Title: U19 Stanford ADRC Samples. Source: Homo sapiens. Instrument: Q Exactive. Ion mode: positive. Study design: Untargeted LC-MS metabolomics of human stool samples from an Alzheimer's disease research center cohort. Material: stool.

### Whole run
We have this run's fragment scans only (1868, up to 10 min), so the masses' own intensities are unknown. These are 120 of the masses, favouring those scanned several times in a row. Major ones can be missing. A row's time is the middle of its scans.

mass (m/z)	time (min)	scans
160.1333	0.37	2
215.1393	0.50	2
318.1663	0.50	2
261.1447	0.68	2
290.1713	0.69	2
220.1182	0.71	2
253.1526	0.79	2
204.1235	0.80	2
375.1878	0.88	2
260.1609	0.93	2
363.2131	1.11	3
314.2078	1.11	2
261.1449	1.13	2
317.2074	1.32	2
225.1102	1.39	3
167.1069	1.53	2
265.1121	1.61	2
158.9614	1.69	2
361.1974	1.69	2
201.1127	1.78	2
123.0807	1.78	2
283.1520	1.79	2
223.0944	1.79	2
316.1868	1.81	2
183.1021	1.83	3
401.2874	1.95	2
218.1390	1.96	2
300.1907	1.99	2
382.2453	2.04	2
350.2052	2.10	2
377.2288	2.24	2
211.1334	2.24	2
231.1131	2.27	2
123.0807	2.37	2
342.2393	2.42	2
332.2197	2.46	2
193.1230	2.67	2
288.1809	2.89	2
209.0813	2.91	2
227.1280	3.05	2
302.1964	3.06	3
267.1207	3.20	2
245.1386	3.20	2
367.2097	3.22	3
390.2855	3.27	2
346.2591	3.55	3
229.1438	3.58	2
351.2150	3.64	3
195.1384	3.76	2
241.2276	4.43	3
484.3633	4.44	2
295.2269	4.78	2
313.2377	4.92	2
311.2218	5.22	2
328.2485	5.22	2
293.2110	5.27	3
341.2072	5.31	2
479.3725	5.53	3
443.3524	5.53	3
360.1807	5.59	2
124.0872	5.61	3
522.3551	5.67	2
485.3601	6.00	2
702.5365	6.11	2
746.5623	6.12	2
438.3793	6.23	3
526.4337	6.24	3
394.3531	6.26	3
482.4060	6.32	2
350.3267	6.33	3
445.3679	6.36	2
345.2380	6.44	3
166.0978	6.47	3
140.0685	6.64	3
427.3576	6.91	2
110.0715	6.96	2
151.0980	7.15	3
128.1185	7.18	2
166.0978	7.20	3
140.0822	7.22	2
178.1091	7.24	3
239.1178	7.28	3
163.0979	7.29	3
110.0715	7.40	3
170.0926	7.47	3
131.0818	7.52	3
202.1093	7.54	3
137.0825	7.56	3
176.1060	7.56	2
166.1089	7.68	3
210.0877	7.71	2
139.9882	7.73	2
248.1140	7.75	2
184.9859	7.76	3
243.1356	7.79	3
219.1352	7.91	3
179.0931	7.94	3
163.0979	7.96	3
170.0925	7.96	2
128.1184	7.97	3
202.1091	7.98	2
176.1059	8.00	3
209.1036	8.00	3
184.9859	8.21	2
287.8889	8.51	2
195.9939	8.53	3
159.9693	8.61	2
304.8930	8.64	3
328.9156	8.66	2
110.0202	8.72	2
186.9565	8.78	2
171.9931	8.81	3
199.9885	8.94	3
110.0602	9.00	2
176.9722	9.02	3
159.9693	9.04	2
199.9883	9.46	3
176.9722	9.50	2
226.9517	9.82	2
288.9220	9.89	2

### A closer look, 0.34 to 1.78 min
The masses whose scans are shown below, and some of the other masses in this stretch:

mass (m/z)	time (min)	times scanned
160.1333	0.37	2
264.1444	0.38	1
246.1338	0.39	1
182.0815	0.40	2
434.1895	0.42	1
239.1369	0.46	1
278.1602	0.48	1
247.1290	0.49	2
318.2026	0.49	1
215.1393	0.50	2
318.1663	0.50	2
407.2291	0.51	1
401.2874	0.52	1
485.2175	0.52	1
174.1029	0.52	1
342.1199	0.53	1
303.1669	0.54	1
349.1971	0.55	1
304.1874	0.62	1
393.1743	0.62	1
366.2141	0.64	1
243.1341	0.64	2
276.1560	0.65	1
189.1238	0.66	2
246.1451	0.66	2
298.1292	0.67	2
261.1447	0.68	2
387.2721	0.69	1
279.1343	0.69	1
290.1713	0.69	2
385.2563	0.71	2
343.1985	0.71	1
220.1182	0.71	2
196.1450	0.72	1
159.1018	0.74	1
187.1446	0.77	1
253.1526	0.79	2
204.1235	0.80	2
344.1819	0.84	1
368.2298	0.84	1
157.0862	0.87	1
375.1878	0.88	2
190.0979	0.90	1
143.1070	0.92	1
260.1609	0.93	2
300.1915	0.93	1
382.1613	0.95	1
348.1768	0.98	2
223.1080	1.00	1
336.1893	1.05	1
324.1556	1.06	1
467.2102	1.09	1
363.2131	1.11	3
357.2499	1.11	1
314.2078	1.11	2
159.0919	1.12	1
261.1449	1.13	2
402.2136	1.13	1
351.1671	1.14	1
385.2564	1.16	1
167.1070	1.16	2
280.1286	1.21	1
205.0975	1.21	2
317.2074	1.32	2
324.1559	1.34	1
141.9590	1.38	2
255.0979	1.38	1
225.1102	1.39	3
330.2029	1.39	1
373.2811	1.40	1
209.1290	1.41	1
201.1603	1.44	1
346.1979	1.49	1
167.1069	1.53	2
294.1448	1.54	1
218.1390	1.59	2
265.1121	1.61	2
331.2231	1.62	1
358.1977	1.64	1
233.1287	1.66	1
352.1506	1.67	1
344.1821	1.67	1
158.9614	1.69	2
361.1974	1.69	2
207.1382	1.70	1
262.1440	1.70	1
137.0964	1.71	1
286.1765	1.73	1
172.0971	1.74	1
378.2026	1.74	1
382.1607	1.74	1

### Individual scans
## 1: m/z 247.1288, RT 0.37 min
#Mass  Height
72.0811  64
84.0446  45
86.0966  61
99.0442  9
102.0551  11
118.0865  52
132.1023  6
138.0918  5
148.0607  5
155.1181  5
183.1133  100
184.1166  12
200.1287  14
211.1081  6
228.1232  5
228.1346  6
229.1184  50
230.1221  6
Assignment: Likely formula C10H18N2O5 ([M+H]+, ion C10H19N2O5+). Confidence 1.00. Class: Carboxylic acids and derivatives.
Possible structures for C10H18N2O5 [M+H]+ (probability):
  0.49 H-glu-val-oh, CC(C)C(NC(=O)C(N)CCC(=O)O)C(=O)O
  0.09 gamma-glutamylvaline, CC(C)C(NC(=O)CCC(N)C(=O)O)C(=O)O
  0.42 not listed
Annotated peaks:
  72.0811 C4H10N+
  84.0446 C4H6NO+
  86.0966 C5H12N+
  99.0442 C5H7O2+
  102.0551 C4H8NO2+
  118.0865 C5H12NO2+
  132.1023 C6H14NO2+
  138.0918 C8H12NO+
  148.0607 C5H10NO4+
  155.1181 C8H15N2O+
  183.1133 C9H15N2O2+
  211.1081 C10H15N2O3+
  229.1184 C10H17N2O4+

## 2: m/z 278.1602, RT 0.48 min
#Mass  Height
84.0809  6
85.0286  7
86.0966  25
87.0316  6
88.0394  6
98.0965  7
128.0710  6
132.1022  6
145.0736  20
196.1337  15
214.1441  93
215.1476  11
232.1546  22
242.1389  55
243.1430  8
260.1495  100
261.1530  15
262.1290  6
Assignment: Likely formula C12H23NO6 ([M+H]+, ion C12H24NO6+). Confidence 0.97.
Annotated peaks:
  84.0809 C5H10N+
  85.0286 C4H5O2+
  86.0966 C5H12N+
  88.0394 C3H6NO2+
  98.0965 C6H12N+
  128.0710 C6H10NO2+
  132.1022 C6H14NO2+
  196.1337 C11H18NO2+
  214.1441 C11H20NO3+
  232.1546 C11H22NO4+
  242.1389 C12H20NO4+
  260.1495 C12H22NO5+
  262.1290 C11H20NO6+

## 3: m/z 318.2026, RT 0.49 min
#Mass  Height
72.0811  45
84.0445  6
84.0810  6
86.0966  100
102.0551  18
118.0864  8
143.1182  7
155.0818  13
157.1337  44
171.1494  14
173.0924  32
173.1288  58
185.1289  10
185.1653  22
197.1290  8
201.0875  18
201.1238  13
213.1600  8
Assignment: Likely formula C14H27N3O5 ([M+H]+, ion C14H28N3O5+). Confidence 0.98. Class: Polypeptides.
Annotated peaks:
  72.0811 C4H10N+
  84.0445 C4H6NO+
  84.0810 C5H10N+
  86.0966 C5H12N+
  102.0551 C4H8NO2+
  118.0864 C5H12NO2+
  143.1182 C7H15N2O+
  155.0818 C7H11N2O2+
  157.1337 C8H17N2O+
  171.1494 C9H19N2O+
  173.0924 C7H13N2O3+
  173.1288 C8H17N2O2+
  185.1289 C9H17N2O2+
  185.1653 C10H21N2O+
  197.1290 C10H17N2O2+
  201.0875 C8H13N2O4+
  201.1238 C9H17N2O3+
  213.1600 C11H21N2O2+

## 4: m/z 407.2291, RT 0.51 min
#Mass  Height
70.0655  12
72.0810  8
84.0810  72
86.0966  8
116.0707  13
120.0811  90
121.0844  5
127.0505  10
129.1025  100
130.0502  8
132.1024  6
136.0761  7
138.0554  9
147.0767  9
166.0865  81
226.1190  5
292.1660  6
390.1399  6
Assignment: Likely formula C20H30N4O5 ([M+H]+, ion C20H31N4O5+). Confidence 0.82.
Annotated peaks:
  70.0655 C4H8N+
  72.0810 C4H10N+
  84.0810 C5H10N+
  86.0966 C5H12N+
  116.0707 C5H10NO2+
  120.0811 C8H10N+
  127.0505 C5H7N2O2+
  129.1025 C6H13N2O+
  130.0502 C5H8NO3+
  132.1024 C6H14NO2+
  136.0761 C8H10NO+
  138.0554 C7H8NO2+
  147.0767 C5H11N2O3+
  166.0865 C9H12NO2+
  226.1190 C10H16N3O3+
  292.1660 C15H22N3O3+

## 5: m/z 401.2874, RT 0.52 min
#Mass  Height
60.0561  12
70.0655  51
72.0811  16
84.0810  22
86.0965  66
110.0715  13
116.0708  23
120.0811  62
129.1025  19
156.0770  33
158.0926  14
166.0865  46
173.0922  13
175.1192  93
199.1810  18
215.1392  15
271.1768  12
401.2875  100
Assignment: Tentatively Arg-Ile-Leu, CCC(C)C(NC(=O)C(N)CCCN=C(N)N)C(=O)NC(CC(C)C)C(=O)O or a related isomer (C18H36N6O4, [M+H]+). Confidence 0.51. Class: Polypeptides.
Annotated peaks:
  70.0655 C4H8N+
  72.0811 C4H10N+
  84.0810 C5H10N+
  86.0965 C5H12N+
  110.0715 C5H8N3+
  116.0708 C5H10NO2+
  120.0811 C8H10N+
  129.1025 C6H13N2O+
  156.0770 C6H10N3O2+
  158.0926 C6H12N3O2+
  166.0865 C9H12NO2+
  173.0922 C7H13N2O3+
  175.1192 C6H15N4O2+
  199.1810 C11H23N2O+
  215.1392 C10H19N2O3+
  271.1768 C12H23N4O3+
  401.2875 C18H37N6O4+ precursor

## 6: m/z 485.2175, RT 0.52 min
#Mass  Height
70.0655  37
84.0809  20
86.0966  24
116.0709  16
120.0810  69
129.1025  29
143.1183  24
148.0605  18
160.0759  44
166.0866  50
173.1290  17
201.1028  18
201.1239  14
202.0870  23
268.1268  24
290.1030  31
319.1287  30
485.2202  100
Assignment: Small ions: 173.1290 C8H17N2O2+, 166.0866 C9H12NO2+, 148.0605 C5H10NO4+, 143.1183 C7H15N2O+, 129.1025 C6H13N2O+, 120.0810 C8H10N+, 116.0709 C5H10NO2+, 86.0966 C5H12N+, 84.0809 C5H10N+, 70.0655 C4H8N+.

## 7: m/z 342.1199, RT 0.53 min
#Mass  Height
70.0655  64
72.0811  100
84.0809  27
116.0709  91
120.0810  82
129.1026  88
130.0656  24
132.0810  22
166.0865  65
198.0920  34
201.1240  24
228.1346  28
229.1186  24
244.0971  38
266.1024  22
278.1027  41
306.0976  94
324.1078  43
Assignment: Likely formula C15H19NO8 ([M+H]+, ion C15H20NO8+). Confidence 0.93.
Possible structures for C15H19NO8 [M+H]+ (probability):
  0.15 O=C(O)C(Cc1ccccc1)NC(=O)C1OC(O)C(O)C(O)C1O (in silico)
  0.03 O=CC(O)C(O)C(O)C(O)C(=O)NC(Cc1ccccc1)C(=O)O (in silico)
  0.82 not listed
Annotated peaks:
  70.0655 C4H8N+
  72.0811 C4H10N+
  84.0809 C5H10N+
  116.0709 C5H10NO2+
  120.0810 C8H10N+
  130.0656 C9H8N+
  132.0810 C9H10N+
  166.0865 C9H12NO2+
  198.0920 C13H12NO+
  244.0971 C14H14NO3+
  266.1024 C13H16NO5+
  278.1027 C14H16NO5+
  306.0976 C15H16NO6+
  324.1078 C15H18NO7+

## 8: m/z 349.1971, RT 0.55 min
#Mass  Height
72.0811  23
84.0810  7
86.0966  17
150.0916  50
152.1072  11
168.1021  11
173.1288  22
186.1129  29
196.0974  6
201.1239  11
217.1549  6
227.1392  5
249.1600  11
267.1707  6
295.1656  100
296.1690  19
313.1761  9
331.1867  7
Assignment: Likely formula C15H28N2O7 ([M+H]+, ion C15H29N2O7+). Confidence 0.94. Class: Carboxylic acids and derivatives.
Annotated peaks:
  72.0811 C4H10N+
  84.0810 C5H10N+
  86.0966 C5H12N+
  150.0916 C9H12NO+
  152.1072 C9H14NO+
  168.1021 C9H14NO2+
  173.1288 C8H17N2O2+
  186.1129 C9H16NO3+
  201.1239 C9H17N2O3+
  217.1549 C10H21N2O3+
  227.1392 C11H19N2O3+
  249.1600 C14H21N2O2+
  267.1707 C14H23N2O3+
  295.1656 C15H23N2O4+
  313.1761 C15H25N2O5+
  331.1867 C15H27N2O6+

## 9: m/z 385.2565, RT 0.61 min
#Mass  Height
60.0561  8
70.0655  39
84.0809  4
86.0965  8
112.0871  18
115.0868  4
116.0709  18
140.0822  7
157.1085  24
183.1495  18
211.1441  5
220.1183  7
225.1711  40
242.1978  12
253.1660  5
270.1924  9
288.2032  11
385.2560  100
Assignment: Likely formula C17H32N6O4 ([M+H]+, ion C17H33N6O4+). Confidence 0.97. Class: Carboxylic acids and derivatives.
Possible structures for C17H32N6O4 [M+H]+ (probability):
  0.11 Arg-Ile-Pro, CCC(C)C(NC(=O)C(N)CCCN=C(N)N)C(=O)N1CCCC1C(=O)O
  0.89 not listed
Annotated peaks:
  70.0655 C4H8N+
  84.0809 C5H10N+
  86.0965 C5H12N+
  112.0871 C5H10N3+
  115.0868 C5H11N2O+
  116.0709 C5H10NO2+
  140.0822 C6H10N3O+
  157.1085 C6H13N4O+
  183.1495 C10H19N2O+
  211.1441 C11H19N2O2+
  225.1711 C11H21N4O+
  242.1978 C11H24N5O+
  253.1660 C12H21N4O2+
  270.1924 C12H24N5O2+
  288.2032 C12H26N5O3+
  385.2560 C17H33N6O4+ precursor

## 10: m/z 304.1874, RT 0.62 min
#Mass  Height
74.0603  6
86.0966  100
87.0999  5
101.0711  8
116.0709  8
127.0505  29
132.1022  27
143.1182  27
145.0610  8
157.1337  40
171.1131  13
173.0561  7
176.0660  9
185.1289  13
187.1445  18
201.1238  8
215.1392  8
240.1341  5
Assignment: Likely formula C13H25N3O5 ([M+H]+, ion C13H26N3O5+). Confidence 0.95. Class: Polypeptides.
Possible structures for C13H25N3O5 [M+H]+ (probability):
  0.23 Ile-Ala-Thr, CCC(C)C(N)C(=O)NC(C)C(=O)NC(C(=O)O)C(C)O
  0.04 Ile-Thr-Ala, CCC(C)C(N)C(=O)NC(C(=O)NC(C)C(=O)O)C(C)O
  0.73 not listed
Annotated peaks:
  74.0603 C3H8NO+
  86.0966 C5H12N+
  101.0711 C4H9N2O+
  116.0709 C5H10NO2+
  127.0505 C5H7N2O2+
  132.1022 C6H14NO2+
  143.1182 C7H15N2O+
  145.0610 C5H9N2O3+
  157.1337 C8H17N2O+
  171.1131 C8H15N2O2+
  173.0561 C6H9N2O4+
  176.0660 C5H10N3O4+
  185.1289 C9H17N2O2+
  187.1445 C9H19N2O2+
  201.1238 C9H17N2O3+
  215.1392 C10H19N2O3+
  240.1341 C11H18N3O3+

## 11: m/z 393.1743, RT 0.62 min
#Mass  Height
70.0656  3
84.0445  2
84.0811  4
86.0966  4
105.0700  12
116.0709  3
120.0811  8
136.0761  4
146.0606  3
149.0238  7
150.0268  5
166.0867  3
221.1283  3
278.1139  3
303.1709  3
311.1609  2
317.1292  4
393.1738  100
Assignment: Small ions: 166.0867 C9H12NO2+, 136.0761 C8H10NO+, 120.0811 C8H10N+, 116.0709 C5H10NO2+, 105.0700 C8H9+, 86.0966 C5H12N+, 84.0811 C5H10N+, 84.0445 C4H6NO+, 70.0656 C4H8N+.

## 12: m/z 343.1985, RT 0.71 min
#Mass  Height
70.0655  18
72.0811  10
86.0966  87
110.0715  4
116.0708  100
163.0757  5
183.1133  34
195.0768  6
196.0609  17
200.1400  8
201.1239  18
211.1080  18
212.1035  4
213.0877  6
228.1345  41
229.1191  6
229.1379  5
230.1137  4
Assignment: Tentatively Leu-Asn-Pro, CC(C)CC(N)C(=O)NC(CC(N)=O)C(=O)N1CCCC1C(=O)O or a related isomer (C15H26N4O5, [M+H]+). Confidence 0.52. Class: Polypeptides.
Annotated peaks:
  70.0655 C4H8N+
  72.0811 C4H10N+
  86.0966 C5H12N+
  110.0715 C5H8N3+
  116.0708 C5H10NO2+
  163.0757 C10H11O2+
  183.1133 C9H15N2O2+
  195.0768 C9H11N2O3+
  196.0609 C9H10NO4+
  200.1400 C9H18N3O2+
  201.1239 C9H17N2O3+
  211.1080 C10H15N2O3+
  213.0877 C9H13N2O4+
  228.1345 C10H18N3O3+
  229.1191 C10H17N2O4+
  230.1137 C9H16N3O4+

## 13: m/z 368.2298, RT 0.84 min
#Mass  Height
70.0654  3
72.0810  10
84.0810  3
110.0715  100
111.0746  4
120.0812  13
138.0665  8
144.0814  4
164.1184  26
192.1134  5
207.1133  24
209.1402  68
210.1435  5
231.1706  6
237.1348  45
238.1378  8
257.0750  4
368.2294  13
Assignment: Likely formula C17H29N5O4 ([M+H]+, ion C17H30N5O4+). Confidence 0.96.
Possible structures for C17H29N5O4 [M+H]+ (probability):
  0.17 CCC(C)C(NC(=O)C(NC(=O)C(N)Cc1cnc[nH]1)C(C)C)C(=O)O
  0.06 CC(C)CC(NC(=O)C(NC(=O)C(N)Cc1cnc[nH]1)C(C)C)C(=O)O
  0.77 not listed
Annotated peaks:
  72.0810 C4H10N+
  110.0715 C5H8N3+
  120.0812 C8H10N+
  138.0665 C6H8N3O+
  144.0814 C10H10N+
  164.1184 C9H14N3+
  192.1134 C10H14N3O+
  207.1133 C11H15N2O2+
  209.1402 C10H17N4O+
  231.1706 C11H23N2O3+
  237.1348 C11H17N4O2+
  368.2294 C17H30N5O4+ precursor

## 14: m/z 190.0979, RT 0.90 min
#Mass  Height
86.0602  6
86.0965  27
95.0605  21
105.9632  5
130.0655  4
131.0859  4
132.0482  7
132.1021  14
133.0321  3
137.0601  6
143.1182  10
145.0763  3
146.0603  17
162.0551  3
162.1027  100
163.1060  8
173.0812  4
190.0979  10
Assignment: Ion formula probably C10H12N3O+. The call may need more than this one scan. Confidence 0.84.
Annotated peaks:
  86.0602 C4H8NO+
  95.0605 C5H7N2+
  146.0603 C9H8NO+
  162.1027 C9H12N3+
  190.0979 C10H12N3O+ precursor

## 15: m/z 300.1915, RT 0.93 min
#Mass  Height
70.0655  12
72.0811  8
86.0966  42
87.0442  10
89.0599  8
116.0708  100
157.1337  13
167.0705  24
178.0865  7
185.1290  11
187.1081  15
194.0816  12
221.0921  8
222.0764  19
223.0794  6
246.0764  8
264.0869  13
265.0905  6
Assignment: Ion formula probably C14H26N3O4+. Confidence 0.59. Class: Carboxylic acids and derivatives.
Possible structures for C14H25N3O4 [M+H]+ (probability):
  0.21 Leu-Ala-Pro, CC(C)CC(N)C(=O)NC(C)C(=O)N1CCCC1C(=O)O
  0.18 Ile-Ala-Pro, CCC(C)C(N)C(=O)NC(C)C(=O)N1CCCC1C(=O)O
  0.05 Ala-Ile-Pro, CCC(C)C(NC(=O)C(C)N)C(=O)N1CCCC1C(=O)O
  0.05 Ala-Leu-Pro, CC(C)CC(NC(=O)C(C)N)C(=O)N1CCCC1C(=O)O
  0.51 not listed
Annotated peaks:
  70.0655 C4H8N+
  72.0811 C4H10N+
  86.0966 C5H12N+
  87.0442 C4H7O2+
  116.0708 C5H10NO2+
  157.1337 C8H17N2O+
  167.0705 C9H11O3+
  185.1290 C9H17N2O2+
  187.1081 C8H15N2O3+

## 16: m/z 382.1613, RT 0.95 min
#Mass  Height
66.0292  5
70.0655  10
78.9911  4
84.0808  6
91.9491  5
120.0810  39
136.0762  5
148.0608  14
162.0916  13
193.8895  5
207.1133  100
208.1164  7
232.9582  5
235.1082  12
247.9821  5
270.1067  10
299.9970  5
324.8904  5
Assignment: Tentatively Ser-Phe-Glu, NC(CO)C(=O)NC(Cc1ccccc1)C(=O)NC(CCC(=O)O)C(=O)O or a related isomer (C17H23N3O7, [M+H]+). Confidence 0.65. Class: Polypeptides.
Annotated peaks:
  70.0655 C4H8N+
  84.0808 C5H10N+
  120.0810 C8H10N+
  136.0762 C8H10NO+
  148.0608 C5H10NO4+
  162.0916 C10H12NO+
  207.1133 C11H15N2O2+
  235.1082 C12H15N2O3+

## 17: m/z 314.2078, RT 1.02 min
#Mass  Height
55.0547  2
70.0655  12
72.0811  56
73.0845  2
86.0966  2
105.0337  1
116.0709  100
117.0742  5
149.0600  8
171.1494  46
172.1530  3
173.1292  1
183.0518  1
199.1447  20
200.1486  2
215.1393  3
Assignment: Tentatively Val-Val-Pro, CC(C)C(N)C(=O)NC(C(=O)N1CCCC1C(=O)O)C(C)C or a related isomer (C15H27N3O4, [M+H]+). Confidence 0.61. Class: Carboxylic acids and derivatives.
Annotated peaks:
  70.0655 C4H8N+
  72.0811 C4H10N+
  116.0709 C5H10NO2+
  149.0600 C9H9O2+
  171.1494 C9H19N2O+
  199.1447 C10H19N2O2+

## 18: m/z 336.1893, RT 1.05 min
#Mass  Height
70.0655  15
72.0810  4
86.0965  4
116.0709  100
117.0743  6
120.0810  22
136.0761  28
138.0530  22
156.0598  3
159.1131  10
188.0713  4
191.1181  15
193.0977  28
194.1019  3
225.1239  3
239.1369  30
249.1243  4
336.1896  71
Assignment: Elutes with scan 17, and together they fit one molecule, C15H27N3O4, as [M+H]+ there and [M+Na]+ here. The ion is then C15H27N3NaO4+.
Annotated peaks:
  70.0655 C4H8N+
  72.0810 C4H10N+
  116.0709 C5H10NO2+
  120.0810 C8H10N+
  136.0761 C8H10NO+
  138.0530 C5H9NNaO2+
  159.1131 C7H15N2O2+
  191.1181 C11H15N2O+
  193.0977 C10H13N2O2+
  239.1369 C10H20N2NaO3+
  249.1243 C13H17N2O3+
  336.1896 C15H27N3NaO4+ precursor

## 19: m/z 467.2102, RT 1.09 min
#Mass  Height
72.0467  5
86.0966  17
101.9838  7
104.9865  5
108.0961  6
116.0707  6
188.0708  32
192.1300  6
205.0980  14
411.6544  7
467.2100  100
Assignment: Small ions: 116.0707 C5H10NO2+, 86.0966 C5H12N+.

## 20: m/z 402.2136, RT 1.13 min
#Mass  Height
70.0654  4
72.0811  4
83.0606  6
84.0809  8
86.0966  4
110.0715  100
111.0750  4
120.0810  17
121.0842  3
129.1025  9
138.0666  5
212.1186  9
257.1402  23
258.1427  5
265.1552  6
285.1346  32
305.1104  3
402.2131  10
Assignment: Small ions: 138.0666 C6H8N3O+, 129.1025 C6H13N2O+, 120.0810 C8H10N+, 110.0715 C5H8N3+, 84.0809 C5H10N+, 83.0606 C4H7N2+. Ranked ion formulas (unconfirmed): C20H28N5O4+ 0.20. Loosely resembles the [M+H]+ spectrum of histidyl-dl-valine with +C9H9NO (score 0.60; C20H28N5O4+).

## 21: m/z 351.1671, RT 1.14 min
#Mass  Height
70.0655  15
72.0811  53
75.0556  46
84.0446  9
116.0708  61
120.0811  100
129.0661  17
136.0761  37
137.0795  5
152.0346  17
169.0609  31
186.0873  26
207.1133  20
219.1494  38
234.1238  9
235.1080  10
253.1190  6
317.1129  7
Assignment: Tentatively Asn-Phe-Ala, CC(NC(=O)C(Cc1ccccc1)NC(=O)C(N)CC(N)=O)C(=O)O or a related isomer (C16H22N4O5, [M+H]+). Confidence 0.50.
Possible structures for C16H22N4O5 [M+H]+ (probability):
  0.12 Asn-Phe-Ala, CC(NC(=O)C(Cc1ccccc1)NC(=O)C(N)CC(N)=O)C(=O)O
  0.88 not listed
Annotated peaks:
  70.0655 C4H8N+
  72.0811 C4H10N+
  75.0556 C2H7N2O+
  84.0446 C4H6NO+
  116.0708 C5H10NO2+
  120.0811 C8H10N+
  129.0661 C5H9N2O2+
  136.0761 C8H10NO+
  152.0346 C7H6NO3+
  169.0609 C7H9N2O3+
  186.0873 C7H12N3O3+
  207.1133 C11H15N2O2+
  219.1494 C13H19N2O+
  234.1238 C12H16N3O2+
  235.1080 C12H15N2O3+
  253.1190 C12H17N2O4+

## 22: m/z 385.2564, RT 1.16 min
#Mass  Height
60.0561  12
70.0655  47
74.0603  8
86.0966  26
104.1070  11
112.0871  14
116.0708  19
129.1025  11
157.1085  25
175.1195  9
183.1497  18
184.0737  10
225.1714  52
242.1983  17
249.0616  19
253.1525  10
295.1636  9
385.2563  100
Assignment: Small ions: 157.1085 C6H13N4O+, 129.1025 C6H13N2O+, 116.0708 C5H10NO2+, 112.0871 C5H10N3+, 104.1070 C5H14NO+, 86.0966 C5H12N+, 74.0603 C3H8NO+, 70.0655 C4H8N+. Ranked ion formulas (unconfirmed): C17H33N6O4+ 0.23.

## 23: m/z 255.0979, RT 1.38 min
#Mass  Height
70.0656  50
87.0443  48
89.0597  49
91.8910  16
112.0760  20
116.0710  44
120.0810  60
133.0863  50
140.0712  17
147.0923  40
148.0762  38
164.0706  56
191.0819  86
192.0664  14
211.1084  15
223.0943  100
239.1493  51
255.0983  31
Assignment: Composition C11H15N2O5+; not identified further. Confidence 0.99. Class: Carboxylic acids and derivatives.
Annotated peaks:
  70.0656 C4H8N+
  87.0443 C4H7O2+
  89.0597 C4H9O2+
  112.0760 C6H10NO+
  116.0710 C5H10NO2+
  120.0810 C8H10N+
  140.0712 C7H10NO2+
  147.0923 C9H11N2+
  148.0762 C9H10NO+
  164.0706 C9H10NO2+
  191.0819 C10H11N2O2+
  192.0664 C10H10NO3+
  211.1084 C10H15N2O3+
  255.0983 C11H15N2O5+ precursor

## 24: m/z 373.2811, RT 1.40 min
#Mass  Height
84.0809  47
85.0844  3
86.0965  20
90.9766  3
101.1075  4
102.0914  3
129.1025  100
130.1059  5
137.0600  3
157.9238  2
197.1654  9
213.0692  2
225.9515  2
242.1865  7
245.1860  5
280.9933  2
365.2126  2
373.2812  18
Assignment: Likely formula C18H36N4O4 ([M+H]+, ion C18H37N4O4+). Confidence 0.97. Class: Polypeptides.
Possible structures for C18H36N4O4 [M+H]+ (probability):
  0.08 Lys-Leu-Leu, CC(C)CC(NC(=O)C(CC(C)C)NC(=O)C(N)CCCCN)C(=O)O
  0.04 Lys-Leu-Ile, CCC(C)C(NC(=O)C(CC(C)C)NC(=O)C(N)CCCCN)C(=O)O
  0.04 Lys-Ile-Leu, CCC(C)C(NC(=O)C(N)CCCCN)C(=O)NC(CC(C)C)C(=O)O
  0.04 Lys-Ile-Ile, CCC(C)C(NC(=O)C(NC(=O)C(N)CCCCN)C(C)CC)C(=O)O
  0.80 not listed
Annotated peaks:
  84.0809 C5H10N+
  86.0965 C5H12N+
  101.1075 C5H13N2+
  129.1025 C6H13N2O+
  197.1654 C11H21N2O+
  242.1865 C12H24N3O2+
  245.1860 C12H25N2O3+
  373.2812 C18H37N4O4+ precursor

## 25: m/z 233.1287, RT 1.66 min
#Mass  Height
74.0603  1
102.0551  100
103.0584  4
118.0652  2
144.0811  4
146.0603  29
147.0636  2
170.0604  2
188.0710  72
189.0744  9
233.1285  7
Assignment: [M+H]+ of C13H16N2O2, probably 2-(dimethylamino)-3-(1H-indol-3-yl)propanoic acid, CN(C)C(Cc1c[nH]c2ccccc12)C(=O)O. Confidence 0.71. Class: Indoles and derivatives.
Possible structures for C13H16N2O2 [M+H]+ (probability):
  0.71 2-(dimethylamino)-3-(1H-indol-3-yl)propanoic acid, CN(C)C(Cc1c[nH]c2ccccc12)C(=O)O
  0.29 not listed
Annotated peaks:
  102.0551 C4H8NO2+ (piece *C(C(=O)O)N(C)C)
  144.0811 C10H10N+
  146.0603 C9H8NO+
  188.0710 C11H10NO2+
  233.1285 C13H17N2O2+ precursor

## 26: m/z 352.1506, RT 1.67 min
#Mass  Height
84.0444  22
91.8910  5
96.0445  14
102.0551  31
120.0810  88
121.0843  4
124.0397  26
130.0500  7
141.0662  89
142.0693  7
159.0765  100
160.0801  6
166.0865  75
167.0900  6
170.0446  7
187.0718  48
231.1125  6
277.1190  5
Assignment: Tentatively Gly-Glu-Phe, NCC(=O)NC(CCC(=O)O)C(=O)NC(Cc1ccccc1)C(=O)O or a related isomer (C16H21N3O6, [M+H]+). Confidence 0.68. Class: Carboxylic acids and derivatives.
Annotated peaks:
  84.0444 C4H6NO+
  96.0445 C5H6NO+
  102.0551 C4H8NO2+
  120.0810 C8H10N+
  124.0397 C6H6NO2+
  130.0500 C5H8NO3+
  141.0662 C6H9N2O2+
  159.0765 C6H11N2O3+
  166.0865 C9H12NO2+
  170.0446 C7H8NO4+
  187.0718 C7H11N2O4+
  231.1125 C13H15N2O2+
  277.1190 C14H17N2O4+

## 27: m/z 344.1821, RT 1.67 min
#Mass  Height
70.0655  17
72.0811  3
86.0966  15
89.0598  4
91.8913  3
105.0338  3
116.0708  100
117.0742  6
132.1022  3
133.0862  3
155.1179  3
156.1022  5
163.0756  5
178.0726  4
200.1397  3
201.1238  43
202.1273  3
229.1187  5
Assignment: Tentatively Asp-Ile-Pro, CCC(C)C(NC(=O)C(N)CC(=O)O)C(=O)N1CCCC1C(=O)O or a related isomer (C15H25N3O6, [M+H]+). Confidence 0.56. Class: Carboxylic acids and derivatives.
Annotated peaks:
  70.0655 C4H8N+
  86.0966 C5H12N+
  116.0708 C5H10NO2+
  156.1022 C8H14NO2+
  163.0756 C10H11O2+
  201.1238 C9H17N2O3+
  229.1187 C10H17N2O4+

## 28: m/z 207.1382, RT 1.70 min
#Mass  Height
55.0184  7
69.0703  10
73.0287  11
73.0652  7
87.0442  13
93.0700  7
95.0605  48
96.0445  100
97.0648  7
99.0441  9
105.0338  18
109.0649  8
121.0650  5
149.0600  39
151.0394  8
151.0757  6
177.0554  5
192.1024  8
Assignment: Ion formula probably C13H19O2+. This scan alone may not settle the call. Much of the strong signal is not assigned to this ion.

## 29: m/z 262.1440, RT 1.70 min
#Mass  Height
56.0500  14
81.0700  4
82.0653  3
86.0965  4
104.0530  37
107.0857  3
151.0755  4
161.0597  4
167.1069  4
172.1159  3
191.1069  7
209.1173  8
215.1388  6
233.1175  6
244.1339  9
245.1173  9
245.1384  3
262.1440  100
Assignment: Ion formula probably C15H20NO3+. Confidence 0.65.
Annotated peaks:
  56.0500 C3H6N+
  81.0700 C6H9+
  82.0653 C5H8N+
  86.0965 C5H12N+
  107.0857 C8H11+
  151.0755 C9H11O2+
  161.0597 C10H9O2+
  167.1069 C10H15O2+
  191.1069 C12H15O2+
  209.1173 C12H17O3+
  233.1175 C14H17O3+
  244.1339 C15H18NO2+
  245.1173 C15H17O3+
  262.1440 C15H20NO3+ precursor

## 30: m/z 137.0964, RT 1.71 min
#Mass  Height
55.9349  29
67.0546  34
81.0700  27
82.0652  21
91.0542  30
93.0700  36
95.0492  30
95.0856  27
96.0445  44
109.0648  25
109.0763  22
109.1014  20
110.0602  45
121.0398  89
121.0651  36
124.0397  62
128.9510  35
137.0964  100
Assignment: Ion formula probably C9H13O+. Possibly formed in the source.

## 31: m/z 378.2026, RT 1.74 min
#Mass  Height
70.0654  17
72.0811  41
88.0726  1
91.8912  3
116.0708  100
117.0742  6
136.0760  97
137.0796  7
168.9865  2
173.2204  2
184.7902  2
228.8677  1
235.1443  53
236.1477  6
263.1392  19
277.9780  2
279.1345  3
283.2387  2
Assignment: Likely formula C19H27N3O5 ([M+H]+, ion C19H28N3O5+). Confidence 0.99. Class: Carboxylic acids and derivatives.
Possible structures for C19H27N3O5 [M+H]+ (probability):
  0.27 Val-Tyr-Pro, CC(C)C(N)C(=O)NC(Cc1ccc(O)cc1)C(=O)N1CCCC1C(=O)O
  0.20 Tyr-Val-Pro, CC(C)C(NC(=O)C(N)Cc1ccc(O)cc1)C(=O)N1CCCC1C(=O)O
  0.53 not listed
Annotated peaks:
  70.0654 C4H8N+
  72.0811 C4H10N+
  116.0708 C5H10NO2+
  136.0760 C8H10NO+
  235.1443 C13H19N2O2+
  263.1392 C14H19N2O3+

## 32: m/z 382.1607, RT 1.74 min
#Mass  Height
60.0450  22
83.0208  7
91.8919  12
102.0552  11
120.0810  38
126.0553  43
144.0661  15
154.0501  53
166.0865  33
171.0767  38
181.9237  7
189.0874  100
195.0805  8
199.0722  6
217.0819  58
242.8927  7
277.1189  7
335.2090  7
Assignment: [M+H]+ of C17H23N3O7; probably Ser-Glu-Phe, NC(CO)C(=O)NC(CCC(=O)O)C(=O)NC(Cc1ccccc1)C(=O)O or a near isomer. Confidence 0.73.
Annotated peaks:
  60.0450 C2H6NO+
  102.0552 C4H8NO2+
  120.0810 C8H10N+
  126.0553 C6H8NO2+
  144.0661 C6H10NO3+
  154.0501 C7H8NO3+
  166.0865 C9H12NO2+
  171.0767 C7H11N2O3+
  189.0874 C7H13N2O4+
  195.0805 C14H11O+
  199.0722 C8H11N2O4+
  217.0819 C8H13N2O5+
  277.1189 C14H17N2O4+

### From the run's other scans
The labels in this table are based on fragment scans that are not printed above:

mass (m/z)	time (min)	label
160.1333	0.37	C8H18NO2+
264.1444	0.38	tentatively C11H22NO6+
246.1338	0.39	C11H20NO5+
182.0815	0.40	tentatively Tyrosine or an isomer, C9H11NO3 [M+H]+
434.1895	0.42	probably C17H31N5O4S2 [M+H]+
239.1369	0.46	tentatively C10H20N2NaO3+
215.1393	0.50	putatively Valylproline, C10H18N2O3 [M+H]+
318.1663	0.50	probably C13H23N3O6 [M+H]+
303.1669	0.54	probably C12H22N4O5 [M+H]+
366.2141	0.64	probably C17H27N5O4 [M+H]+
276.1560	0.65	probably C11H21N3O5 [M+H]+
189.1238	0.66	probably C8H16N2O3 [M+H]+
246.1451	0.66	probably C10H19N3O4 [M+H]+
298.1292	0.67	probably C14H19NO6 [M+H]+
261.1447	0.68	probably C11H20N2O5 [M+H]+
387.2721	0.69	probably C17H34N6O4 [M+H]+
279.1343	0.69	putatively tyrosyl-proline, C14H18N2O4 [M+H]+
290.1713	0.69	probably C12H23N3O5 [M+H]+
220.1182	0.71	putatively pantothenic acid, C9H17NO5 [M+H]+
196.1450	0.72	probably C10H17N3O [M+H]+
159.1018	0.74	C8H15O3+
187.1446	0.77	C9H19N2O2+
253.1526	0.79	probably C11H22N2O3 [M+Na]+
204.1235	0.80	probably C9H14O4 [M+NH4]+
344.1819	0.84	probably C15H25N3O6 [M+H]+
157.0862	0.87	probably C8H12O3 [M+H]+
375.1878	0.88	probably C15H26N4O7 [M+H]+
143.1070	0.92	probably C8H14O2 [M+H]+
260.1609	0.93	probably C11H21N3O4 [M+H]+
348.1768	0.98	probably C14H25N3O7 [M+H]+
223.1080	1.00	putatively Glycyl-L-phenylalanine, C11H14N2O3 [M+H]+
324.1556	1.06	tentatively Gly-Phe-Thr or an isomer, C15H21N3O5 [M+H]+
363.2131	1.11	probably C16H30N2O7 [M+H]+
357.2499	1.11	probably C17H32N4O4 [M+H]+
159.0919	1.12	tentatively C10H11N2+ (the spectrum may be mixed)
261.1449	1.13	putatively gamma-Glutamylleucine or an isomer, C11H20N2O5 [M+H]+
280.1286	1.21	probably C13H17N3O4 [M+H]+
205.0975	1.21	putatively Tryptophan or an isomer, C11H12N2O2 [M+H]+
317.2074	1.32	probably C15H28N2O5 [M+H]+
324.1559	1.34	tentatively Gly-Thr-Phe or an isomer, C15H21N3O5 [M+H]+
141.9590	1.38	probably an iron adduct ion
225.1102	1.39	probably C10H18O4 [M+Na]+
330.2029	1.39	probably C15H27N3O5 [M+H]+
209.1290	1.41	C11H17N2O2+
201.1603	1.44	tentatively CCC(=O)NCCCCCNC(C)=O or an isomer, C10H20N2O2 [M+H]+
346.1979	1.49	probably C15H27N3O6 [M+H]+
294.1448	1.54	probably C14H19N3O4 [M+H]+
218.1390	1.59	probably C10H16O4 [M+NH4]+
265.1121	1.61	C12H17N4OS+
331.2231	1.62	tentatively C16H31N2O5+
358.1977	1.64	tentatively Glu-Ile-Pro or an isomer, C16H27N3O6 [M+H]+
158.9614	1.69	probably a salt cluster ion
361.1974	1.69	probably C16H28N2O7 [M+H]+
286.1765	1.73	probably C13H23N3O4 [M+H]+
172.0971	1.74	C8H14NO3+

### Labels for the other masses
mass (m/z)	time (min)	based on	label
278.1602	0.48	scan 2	probably C12H23NO6 [M+H]+
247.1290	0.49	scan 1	probably C10H18N2O5 [M+H]+
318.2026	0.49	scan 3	probably C14H27N3O5 [M+H]+
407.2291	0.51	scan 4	probably C20H30N4O5 [M+H]+
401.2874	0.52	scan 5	tentatively Arg-Ile-Leu or an isomer, C18H36N6O4 [M+H]+
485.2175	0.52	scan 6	no label
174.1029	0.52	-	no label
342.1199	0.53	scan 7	probably C15H19NO8 [M+H]+
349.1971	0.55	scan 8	probably C15H28N2O7 [M+H]+
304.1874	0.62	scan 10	probably C13H25N3O5 [M+H]+
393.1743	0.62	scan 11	no label
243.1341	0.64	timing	probably [M+H-H2O]+ of the molecule that gives 261.1447 (C11H20N2O5)
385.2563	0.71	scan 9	probably C17H32N6O4 [M+H]+
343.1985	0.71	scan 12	tentatively Leu-Asn-Pro or an isomer, C15H26N4O5 [M+H]+
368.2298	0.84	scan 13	probably C17H29N5O4 [M+H]+
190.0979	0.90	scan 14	tentatively C10H12N3O+
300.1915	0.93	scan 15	tentatively C14H26N3O4+
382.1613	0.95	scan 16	tentatively Ser-Phe-Glu or an isomer, C17H23N3O7 [M+H]+
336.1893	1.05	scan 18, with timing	probably [M+Na]+ of the molecule that gives 314.2078 (tentatively Val-Val-Pro or an isomer)
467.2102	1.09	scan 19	no label
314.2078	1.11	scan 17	tentatively Val-Val-Pro or an isomer, C15H27N3O4 [M+H]+
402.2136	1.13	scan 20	no label
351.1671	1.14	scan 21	tentatively Asn-Phe-Ala or an isomer, C16H22N4O5 [M+H]+
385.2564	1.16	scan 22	no label
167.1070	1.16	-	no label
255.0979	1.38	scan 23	C11H15N2O5+
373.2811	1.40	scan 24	probably C18H36N4O4 [M+H]+
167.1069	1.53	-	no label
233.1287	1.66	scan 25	likely 2-(dimethylamino)-3-(1H-indol-3-yl)propanoic acid, C13H16N2O2 [M+H]+
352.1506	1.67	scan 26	tentatively Gly-Glu-Phe or an isomer, C16H21N3O6 [M+H]+
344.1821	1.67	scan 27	tentatively Asp-Ile-Pro or an isomer, C15H25N3O6 [M+H]+
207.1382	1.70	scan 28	tentatively C13H19O2+ (the spectrum may be mixed)
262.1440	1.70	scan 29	tentatively C15H20NO3+
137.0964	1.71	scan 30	tentatively C9H13O+
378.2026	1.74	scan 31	probably C19H27N3O5 [M+H]+
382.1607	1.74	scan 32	likely Ser-Glu-Phe or an isomer, C17H23N3O7 [M+H]+

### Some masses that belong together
- At 0.68 min, 2 masses probably come from one molecule, C11H20N2O5: 261.1447 [M+H]+ and 243.1341 [M+H-H2O]+.
- At 1.11 min, 2 masses probably come from one molecule, tentatively Val-Val-Pro or an isomer (C15H27N3O4): 314.2078 [M+H]+ and 336.1893 [M+Na]+.